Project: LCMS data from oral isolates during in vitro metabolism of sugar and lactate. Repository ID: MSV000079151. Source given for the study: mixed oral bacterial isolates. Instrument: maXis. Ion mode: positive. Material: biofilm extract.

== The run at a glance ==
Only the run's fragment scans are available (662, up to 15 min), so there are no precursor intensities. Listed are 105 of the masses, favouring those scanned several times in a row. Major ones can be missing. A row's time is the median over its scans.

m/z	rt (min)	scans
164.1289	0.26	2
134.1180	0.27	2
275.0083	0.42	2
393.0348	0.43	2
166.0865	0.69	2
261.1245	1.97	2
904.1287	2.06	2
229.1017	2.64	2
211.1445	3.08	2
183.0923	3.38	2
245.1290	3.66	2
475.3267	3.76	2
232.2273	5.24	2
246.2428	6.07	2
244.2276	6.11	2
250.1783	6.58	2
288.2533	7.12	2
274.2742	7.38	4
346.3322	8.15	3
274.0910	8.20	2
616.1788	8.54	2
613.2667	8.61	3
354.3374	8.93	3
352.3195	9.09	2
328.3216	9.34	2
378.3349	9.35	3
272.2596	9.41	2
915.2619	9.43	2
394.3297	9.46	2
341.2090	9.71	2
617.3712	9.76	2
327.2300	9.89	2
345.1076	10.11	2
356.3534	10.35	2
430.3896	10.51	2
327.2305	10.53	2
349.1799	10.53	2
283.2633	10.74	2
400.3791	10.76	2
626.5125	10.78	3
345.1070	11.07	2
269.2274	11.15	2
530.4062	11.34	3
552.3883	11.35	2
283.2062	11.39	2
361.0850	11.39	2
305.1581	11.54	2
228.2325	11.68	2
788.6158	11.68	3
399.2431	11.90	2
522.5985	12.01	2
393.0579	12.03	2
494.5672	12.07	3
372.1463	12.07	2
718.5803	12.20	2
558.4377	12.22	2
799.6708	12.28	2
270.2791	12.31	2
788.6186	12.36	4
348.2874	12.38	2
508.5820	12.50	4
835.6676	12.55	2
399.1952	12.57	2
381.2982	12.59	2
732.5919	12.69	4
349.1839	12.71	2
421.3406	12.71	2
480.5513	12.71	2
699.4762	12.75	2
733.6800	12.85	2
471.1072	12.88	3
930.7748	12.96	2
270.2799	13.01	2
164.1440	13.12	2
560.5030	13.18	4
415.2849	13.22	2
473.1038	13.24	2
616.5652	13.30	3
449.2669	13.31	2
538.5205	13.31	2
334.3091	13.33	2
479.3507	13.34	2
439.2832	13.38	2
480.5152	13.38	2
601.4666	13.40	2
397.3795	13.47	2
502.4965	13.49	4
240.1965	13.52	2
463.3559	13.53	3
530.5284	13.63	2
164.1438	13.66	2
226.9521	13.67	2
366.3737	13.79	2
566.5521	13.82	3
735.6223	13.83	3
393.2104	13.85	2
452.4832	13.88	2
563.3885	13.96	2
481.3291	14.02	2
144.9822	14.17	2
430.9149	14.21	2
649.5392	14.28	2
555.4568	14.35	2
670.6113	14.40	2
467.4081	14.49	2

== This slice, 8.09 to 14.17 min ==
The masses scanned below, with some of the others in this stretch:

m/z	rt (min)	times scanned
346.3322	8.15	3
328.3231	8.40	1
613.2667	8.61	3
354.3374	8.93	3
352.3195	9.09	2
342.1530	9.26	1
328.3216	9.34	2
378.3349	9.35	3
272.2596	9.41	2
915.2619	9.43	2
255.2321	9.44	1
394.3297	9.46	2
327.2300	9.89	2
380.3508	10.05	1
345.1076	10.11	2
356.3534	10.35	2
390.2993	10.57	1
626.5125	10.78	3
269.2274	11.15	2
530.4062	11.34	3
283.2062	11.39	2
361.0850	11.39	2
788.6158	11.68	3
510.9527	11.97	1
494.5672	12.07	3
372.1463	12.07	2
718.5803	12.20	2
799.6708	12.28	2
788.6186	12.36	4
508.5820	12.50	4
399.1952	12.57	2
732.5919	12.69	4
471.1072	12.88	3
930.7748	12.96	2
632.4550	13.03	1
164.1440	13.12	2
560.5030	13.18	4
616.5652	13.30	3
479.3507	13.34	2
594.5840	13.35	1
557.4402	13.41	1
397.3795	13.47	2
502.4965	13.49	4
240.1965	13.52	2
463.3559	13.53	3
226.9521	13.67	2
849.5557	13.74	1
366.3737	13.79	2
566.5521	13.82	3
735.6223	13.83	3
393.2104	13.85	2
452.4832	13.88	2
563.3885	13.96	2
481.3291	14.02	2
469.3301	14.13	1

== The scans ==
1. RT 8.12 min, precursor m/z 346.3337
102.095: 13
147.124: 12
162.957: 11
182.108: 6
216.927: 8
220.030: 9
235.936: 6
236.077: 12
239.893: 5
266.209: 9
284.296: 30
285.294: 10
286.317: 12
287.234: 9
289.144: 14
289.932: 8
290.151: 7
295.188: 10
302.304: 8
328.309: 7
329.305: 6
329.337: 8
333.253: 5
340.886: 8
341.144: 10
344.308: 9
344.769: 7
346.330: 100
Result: Ion formula probably C20H44NO3+.

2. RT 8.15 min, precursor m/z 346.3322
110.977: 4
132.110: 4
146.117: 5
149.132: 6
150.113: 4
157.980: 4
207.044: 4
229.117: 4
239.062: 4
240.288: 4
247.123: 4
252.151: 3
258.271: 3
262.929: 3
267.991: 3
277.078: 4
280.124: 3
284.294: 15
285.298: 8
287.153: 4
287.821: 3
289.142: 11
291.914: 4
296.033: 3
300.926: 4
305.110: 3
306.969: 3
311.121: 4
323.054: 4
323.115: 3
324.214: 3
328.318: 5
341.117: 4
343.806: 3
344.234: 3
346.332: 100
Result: Ion formula probably C20H44NO3+.

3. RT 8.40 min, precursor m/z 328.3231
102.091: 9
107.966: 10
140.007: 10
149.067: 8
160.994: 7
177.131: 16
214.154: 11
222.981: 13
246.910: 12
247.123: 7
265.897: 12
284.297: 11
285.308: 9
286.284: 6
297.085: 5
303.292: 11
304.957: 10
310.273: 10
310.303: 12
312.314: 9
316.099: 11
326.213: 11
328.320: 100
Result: Ion formula probably C20H42NO2+. This scan alone may not settle the call.

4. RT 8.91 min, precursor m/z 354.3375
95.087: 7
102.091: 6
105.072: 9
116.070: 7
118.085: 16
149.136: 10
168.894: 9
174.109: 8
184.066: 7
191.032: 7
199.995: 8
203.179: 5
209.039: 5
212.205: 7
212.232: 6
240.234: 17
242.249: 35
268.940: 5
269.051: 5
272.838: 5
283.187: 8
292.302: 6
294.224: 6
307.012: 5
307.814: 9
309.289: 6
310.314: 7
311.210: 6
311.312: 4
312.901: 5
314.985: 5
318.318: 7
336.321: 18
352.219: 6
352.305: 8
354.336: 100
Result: Ion formula probably C22H44NO2+.

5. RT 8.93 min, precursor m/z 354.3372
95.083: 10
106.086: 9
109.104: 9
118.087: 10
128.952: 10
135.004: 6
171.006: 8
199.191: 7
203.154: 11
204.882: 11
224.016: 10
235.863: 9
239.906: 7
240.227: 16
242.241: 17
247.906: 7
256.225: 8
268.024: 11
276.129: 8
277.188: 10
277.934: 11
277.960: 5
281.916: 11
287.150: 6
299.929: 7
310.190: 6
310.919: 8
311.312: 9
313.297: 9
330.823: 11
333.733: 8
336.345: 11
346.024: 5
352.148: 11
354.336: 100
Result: Ion formula probably C22H44NO2+. This scan alone may not settle the call. Much of the strong signal is not assigned to this ion.

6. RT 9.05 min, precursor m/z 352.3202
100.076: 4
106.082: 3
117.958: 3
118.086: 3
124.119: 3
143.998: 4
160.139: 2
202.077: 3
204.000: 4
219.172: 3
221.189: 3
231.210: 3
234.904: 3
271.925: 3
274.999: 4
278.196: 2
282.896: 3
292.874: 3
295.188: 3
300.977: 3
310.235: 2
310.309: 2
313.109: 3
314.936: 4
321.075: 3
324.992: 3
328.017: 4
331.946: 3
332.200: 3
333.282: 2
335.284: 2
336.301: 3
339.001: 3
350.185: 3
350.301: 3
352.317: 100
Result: Ion formula probably C20H43NNaO2+. Another ion of the same compound would help confirm this.

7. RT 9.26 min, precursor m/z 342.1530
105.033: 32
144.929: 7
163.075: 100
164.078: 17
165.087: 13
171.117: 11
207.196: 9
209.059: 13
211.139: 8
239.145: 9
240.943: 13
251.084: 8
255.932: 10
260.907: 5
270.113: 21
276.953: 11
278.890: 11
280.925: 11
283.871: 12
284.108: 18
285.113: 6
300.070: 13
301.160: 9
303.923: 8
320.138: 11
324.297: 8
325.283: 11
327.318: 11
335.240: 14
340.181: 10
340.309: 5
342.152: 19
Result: Ion formula probably C16H24NO7+. This spectrum alone may not be enough to confirm it.
Peak assignments: 105.033: C7H5O+; 163.075: C10H11O2+; 171.117: C13H15+; 209.059: C14H9O2+; 270.113: C16H16NO3+; 342.152: C16H24NO7+ precursor

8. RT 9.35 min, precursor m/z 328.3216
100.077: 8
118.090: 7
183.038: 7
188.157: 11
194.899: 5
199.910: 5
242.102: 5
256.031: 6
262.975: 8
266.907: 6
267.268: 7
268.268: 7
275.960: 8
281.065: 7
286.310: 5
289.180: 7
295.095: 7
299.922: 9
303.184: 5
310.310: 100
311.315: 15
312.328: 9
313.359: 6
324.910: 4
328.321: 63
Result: Ion formula probably C20H42NO2+.
Peak assignments: 100.077: C5H10NO+; 267.268: C18H35O+ (C2H7NO lost); 286.310: C18H40NO+ (C2H2O lost); 310.310: C20H40NO+ (H2O lost); 328.321: C20H42NO2+ precursor
Structure candidates for C20H41NO2 [M+H]+, most likely first: 6-(tetradecylamino)hexanoic acid, CCCCCCCCCCCCCCNCCCCCC(=O)O (0.06); N-(18-hydroxyoctadecyl)acetamide, CC(=O)NCCCCCCCCCCCCCCCCCCO (0.04); other (0.90)

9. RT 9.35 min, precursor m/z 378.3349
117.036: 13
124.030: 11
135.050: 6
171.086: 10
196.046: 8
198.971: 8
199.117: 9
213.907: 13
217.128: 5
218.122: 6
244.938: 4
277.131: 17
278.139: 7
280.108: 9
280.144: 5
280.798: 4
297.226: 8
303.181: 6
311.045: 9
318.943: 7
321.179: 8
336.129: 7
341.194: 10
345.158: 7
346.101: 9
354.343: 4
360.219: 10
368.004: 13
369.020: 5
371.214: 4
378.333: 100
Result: Ion formula probably C22H45NNaO2+. Another ion of the same compound would help confirm this.

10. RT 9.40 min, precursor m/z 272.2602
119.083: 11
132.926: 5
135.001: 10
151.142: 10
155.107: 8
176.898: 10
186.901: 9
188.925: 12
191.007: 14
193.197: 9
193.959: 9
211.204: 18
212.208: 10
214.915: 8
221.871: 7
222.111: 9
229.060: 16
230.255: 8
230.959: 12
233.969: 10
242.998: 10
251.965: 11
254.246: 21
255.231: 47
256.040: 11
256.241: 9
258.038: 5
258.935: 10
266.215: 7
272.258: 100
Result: The ion is C16H34NO2+.

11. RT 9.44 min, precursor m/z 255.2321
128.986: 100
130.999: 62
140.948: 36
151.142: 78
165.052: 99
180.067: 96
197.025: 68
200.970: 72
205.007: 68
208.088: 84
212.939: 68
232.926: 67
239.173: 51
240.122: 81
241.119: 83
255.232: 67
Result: Ion formula probably C16H31O2+. Another ion of the same compound would help confirm this. Much of the strong signal is not assigned to this ion.

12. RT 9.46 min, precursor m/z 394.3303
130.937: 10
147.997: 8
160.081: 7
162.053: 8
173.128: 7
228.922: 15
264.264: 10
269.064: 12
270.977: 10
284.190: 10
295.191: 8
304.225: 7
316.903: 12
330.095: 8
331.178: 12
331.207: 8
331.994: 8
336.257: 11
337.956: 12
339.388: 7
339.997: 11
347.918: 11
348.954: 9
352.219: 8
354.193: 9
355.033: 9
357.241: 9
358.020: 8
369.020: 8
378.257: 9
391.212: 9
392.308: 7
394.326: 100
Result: Ion formula probably C22H45NNaO3+. Another ion of the same compound would help confirm this.

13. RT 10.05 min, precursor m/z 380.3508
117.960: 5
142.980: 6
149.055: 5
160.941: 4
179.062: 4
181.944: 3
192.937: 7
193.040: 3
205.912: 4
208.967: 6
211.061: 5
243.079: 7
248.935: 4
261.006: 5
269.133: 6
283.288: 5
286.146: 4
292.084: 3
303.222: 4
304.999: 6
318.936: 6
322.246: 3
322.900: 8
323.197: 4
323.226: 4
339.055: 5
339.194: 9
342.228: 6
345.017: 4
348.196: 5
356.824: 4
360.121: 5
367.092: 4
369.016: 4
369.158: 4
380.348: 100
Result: Ion formula probably C22H47NNaO2+. Another ion of the same compound would help confirm this.

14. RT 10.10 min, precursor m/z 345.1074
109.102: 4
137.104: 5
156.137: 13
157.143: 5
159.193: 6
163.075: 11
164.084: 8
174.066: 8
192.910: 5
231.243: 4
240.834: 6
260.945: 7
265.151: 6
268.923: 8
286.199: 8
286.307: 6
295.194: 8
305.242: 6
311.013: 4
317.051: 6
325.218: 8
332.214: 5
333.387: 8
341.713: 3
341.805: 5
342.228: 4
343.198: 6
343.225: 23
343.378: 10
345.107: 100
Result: Losses from the precursor: SO3 to 265.151. By mass alone: 109.102 C8H13+.

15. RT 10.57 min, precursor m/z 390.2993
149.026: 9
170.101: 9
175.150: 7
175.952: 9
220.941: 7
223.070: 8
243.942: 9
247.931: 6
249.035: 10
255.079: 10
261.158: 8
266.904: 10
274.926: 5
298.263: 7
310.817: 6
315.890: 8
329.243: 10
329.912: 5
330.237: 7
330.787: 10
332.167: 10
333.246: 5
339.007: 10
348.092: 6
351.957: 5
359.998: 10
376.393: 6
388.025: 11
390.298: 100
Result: Ion formula probably C22H41NNaO3+. Another ion of the same compound would help confirm this.

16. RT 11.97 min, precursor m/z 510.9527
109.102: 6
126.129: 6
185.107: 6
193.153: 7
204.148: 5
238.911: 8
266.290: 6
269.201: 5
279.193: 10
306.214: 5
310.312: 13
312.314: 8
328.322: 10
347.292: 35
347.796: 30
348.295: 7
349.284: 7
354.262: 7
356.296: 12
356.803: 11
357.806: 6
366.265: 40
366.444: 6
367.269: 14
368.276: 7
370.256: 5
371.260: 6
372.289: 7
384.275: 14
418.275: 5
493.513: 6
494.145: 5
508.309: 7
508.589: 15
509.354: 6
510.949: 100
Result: By mass alone: 126.129 C8H16N+, 109.102 C8H13+.

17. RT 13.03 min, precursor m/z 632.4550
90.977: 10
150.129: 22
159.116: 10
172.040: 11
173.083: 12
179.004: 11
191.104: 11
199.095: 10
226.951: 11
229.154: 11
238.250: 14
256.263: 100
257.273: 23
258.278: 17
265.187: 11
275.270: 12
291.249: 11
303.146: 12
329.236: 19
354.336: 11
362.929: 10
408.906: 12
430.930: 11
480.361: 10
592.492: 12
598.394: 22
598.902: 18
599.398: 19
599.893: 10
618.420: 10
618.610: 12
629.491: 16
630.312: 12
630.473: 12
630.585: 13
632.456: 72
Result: By mass alone: 150.129 C10H16N+. Candidate ion formulas, none certain: C37H62NO7+, score 0.17.

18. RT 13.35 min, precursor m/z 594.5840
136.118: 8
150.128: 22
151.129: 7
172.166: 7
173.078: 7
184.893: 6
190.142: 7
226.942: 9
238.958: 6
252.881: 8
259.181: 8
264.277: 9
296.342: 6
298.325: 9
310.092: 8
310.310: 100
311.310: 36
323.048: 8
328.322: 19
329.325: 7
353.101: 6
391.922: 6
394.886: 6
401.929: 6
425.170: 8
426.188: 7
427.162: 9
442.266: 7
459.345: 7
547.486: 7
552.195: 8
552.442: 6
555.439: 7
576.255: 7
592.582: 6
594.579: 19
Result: Ion formula probably C38H76NO3+.
Peak assignments: 150.128: C10H16N+; 190.142: C9H20NO3+; 310.310: C20H40NO+; 328.322: C20H42NO2+; 594.579: C38H76NO3+ precursor
Structure candidates for C38H75NO3 [M+H]+, most likely first: 2-(octadecanoylamino)ethyl octadecanoate, CCCCCCCCCCCCCCCCCC(=O)NCCOC(=O)CCCCCCCCCCCCCCCCC (0.20); other (0.80)

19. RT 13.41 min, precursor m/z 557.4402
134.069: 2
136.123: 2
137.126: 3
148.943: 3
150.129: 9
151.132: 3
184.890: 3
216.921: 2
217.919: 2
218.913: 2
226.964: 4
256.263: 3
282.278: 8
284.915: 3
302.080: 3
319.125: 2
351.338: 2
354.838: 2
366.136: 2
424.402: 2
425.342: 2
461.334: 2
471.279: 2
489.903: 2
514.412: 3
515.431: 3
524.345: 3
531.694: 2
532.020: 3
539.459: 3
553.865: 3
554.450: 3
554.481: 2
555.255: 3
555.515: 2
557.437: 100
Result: Losses from the precursor: C2H2O to 515.431. By mass alone: 150.129 C10H16N+.

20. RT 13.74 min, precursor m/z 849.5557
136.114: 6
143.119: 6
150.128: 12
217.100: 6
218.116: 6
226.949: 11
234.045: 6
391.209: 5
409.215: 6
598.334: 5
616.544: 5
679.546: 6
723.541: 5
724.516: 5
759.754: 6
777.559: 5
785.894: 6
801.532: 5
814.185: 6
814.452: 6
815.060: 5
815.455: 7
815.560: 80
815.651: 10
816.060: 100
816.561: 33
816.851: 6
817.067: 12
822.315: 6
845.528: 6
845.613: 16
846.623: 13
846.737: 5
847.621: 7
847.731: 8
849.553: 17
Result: Losses from the precursor: H2S to 815.560. By mass alone: 150.128 C10H16N+.

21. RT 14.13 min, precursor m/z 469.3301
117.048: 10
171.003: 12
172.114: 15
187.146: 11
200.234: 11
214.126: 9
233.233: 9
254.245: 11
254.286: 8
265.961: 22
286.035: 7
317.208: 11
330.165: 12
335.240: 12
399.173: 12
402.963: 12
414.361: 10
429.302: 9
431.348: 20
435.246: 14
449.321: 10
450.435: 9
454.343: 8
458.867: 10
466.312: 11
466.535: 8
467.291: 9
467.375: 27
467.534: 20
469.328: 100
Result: Ion formula probably C28H46NaO4+. Another ion of the same compound would help confirm this.

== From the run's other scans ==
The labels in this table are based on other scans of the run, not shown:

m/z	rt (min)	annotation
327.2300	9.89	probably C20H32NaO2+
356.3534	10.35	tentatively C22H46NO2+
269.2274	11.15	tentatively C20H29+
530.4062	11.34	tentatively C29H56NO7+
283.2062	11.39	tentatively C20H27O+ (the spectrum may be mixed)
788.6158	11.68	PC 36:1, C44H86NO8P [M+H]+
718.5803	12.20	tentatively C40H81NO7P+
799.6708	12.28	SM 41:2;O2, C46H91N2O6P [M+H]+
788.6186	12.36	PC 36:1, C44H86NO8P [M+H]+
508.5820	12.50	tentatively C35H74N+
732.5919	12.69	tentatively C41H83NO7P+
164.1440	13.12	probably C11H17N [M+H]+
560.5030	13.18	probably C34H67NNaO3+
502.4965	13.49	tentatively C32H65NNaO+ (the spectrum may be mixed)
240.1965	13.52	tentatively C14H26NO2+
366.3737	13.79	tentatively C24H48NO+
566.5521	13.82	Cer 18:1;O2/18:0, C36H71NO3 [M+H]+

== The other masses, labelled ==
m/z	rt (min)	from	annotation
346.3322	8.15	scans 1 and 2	tentatively C20H44NO3+
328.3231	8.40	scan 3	tentatively C20H42NO2+
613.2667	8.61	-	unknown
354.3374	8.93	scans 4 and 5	tentatively C22H44NO2+
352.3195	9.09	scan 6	tentatively C20H43NNaO2+
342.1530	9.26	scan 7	tentatively C16H24NO7+
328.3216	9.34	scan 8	tentatively C20H42NO2+
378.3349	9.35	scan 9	tentatively C22H45NNaO2+
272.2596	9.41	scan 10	probably C16H34NO2+
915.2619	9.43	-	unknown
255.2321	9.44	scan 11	tentatively C16H31O2+ (the spectrum may be mixed)
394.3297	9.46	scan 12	tentatively C22H45NNaO3+
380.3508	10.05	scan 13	tentatively C22H47NNaO2+
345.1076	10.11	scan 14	unknown
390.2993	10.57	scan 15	tentatively C22H41NNaO3+
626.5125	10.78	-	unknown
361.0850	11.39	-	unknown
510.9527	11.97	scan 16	unknown
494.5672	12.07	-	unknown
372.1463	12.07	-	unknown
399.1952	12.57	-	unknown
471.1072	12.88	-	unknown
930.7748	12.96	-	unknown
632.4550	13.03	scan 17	unknown
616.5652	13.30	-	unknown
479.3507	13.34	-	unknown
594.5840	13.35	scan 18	tentatively C38H76NO3+
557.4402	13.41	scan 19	unknown
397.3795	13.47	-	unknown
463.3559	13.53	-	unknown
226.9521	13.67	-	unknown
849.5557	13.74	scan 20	unknown
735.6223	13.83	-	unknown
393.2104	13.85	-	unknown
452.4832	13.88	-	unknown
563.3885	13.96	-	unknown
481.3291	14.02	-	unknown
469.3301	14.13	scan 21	tentatively C28H46NaO4+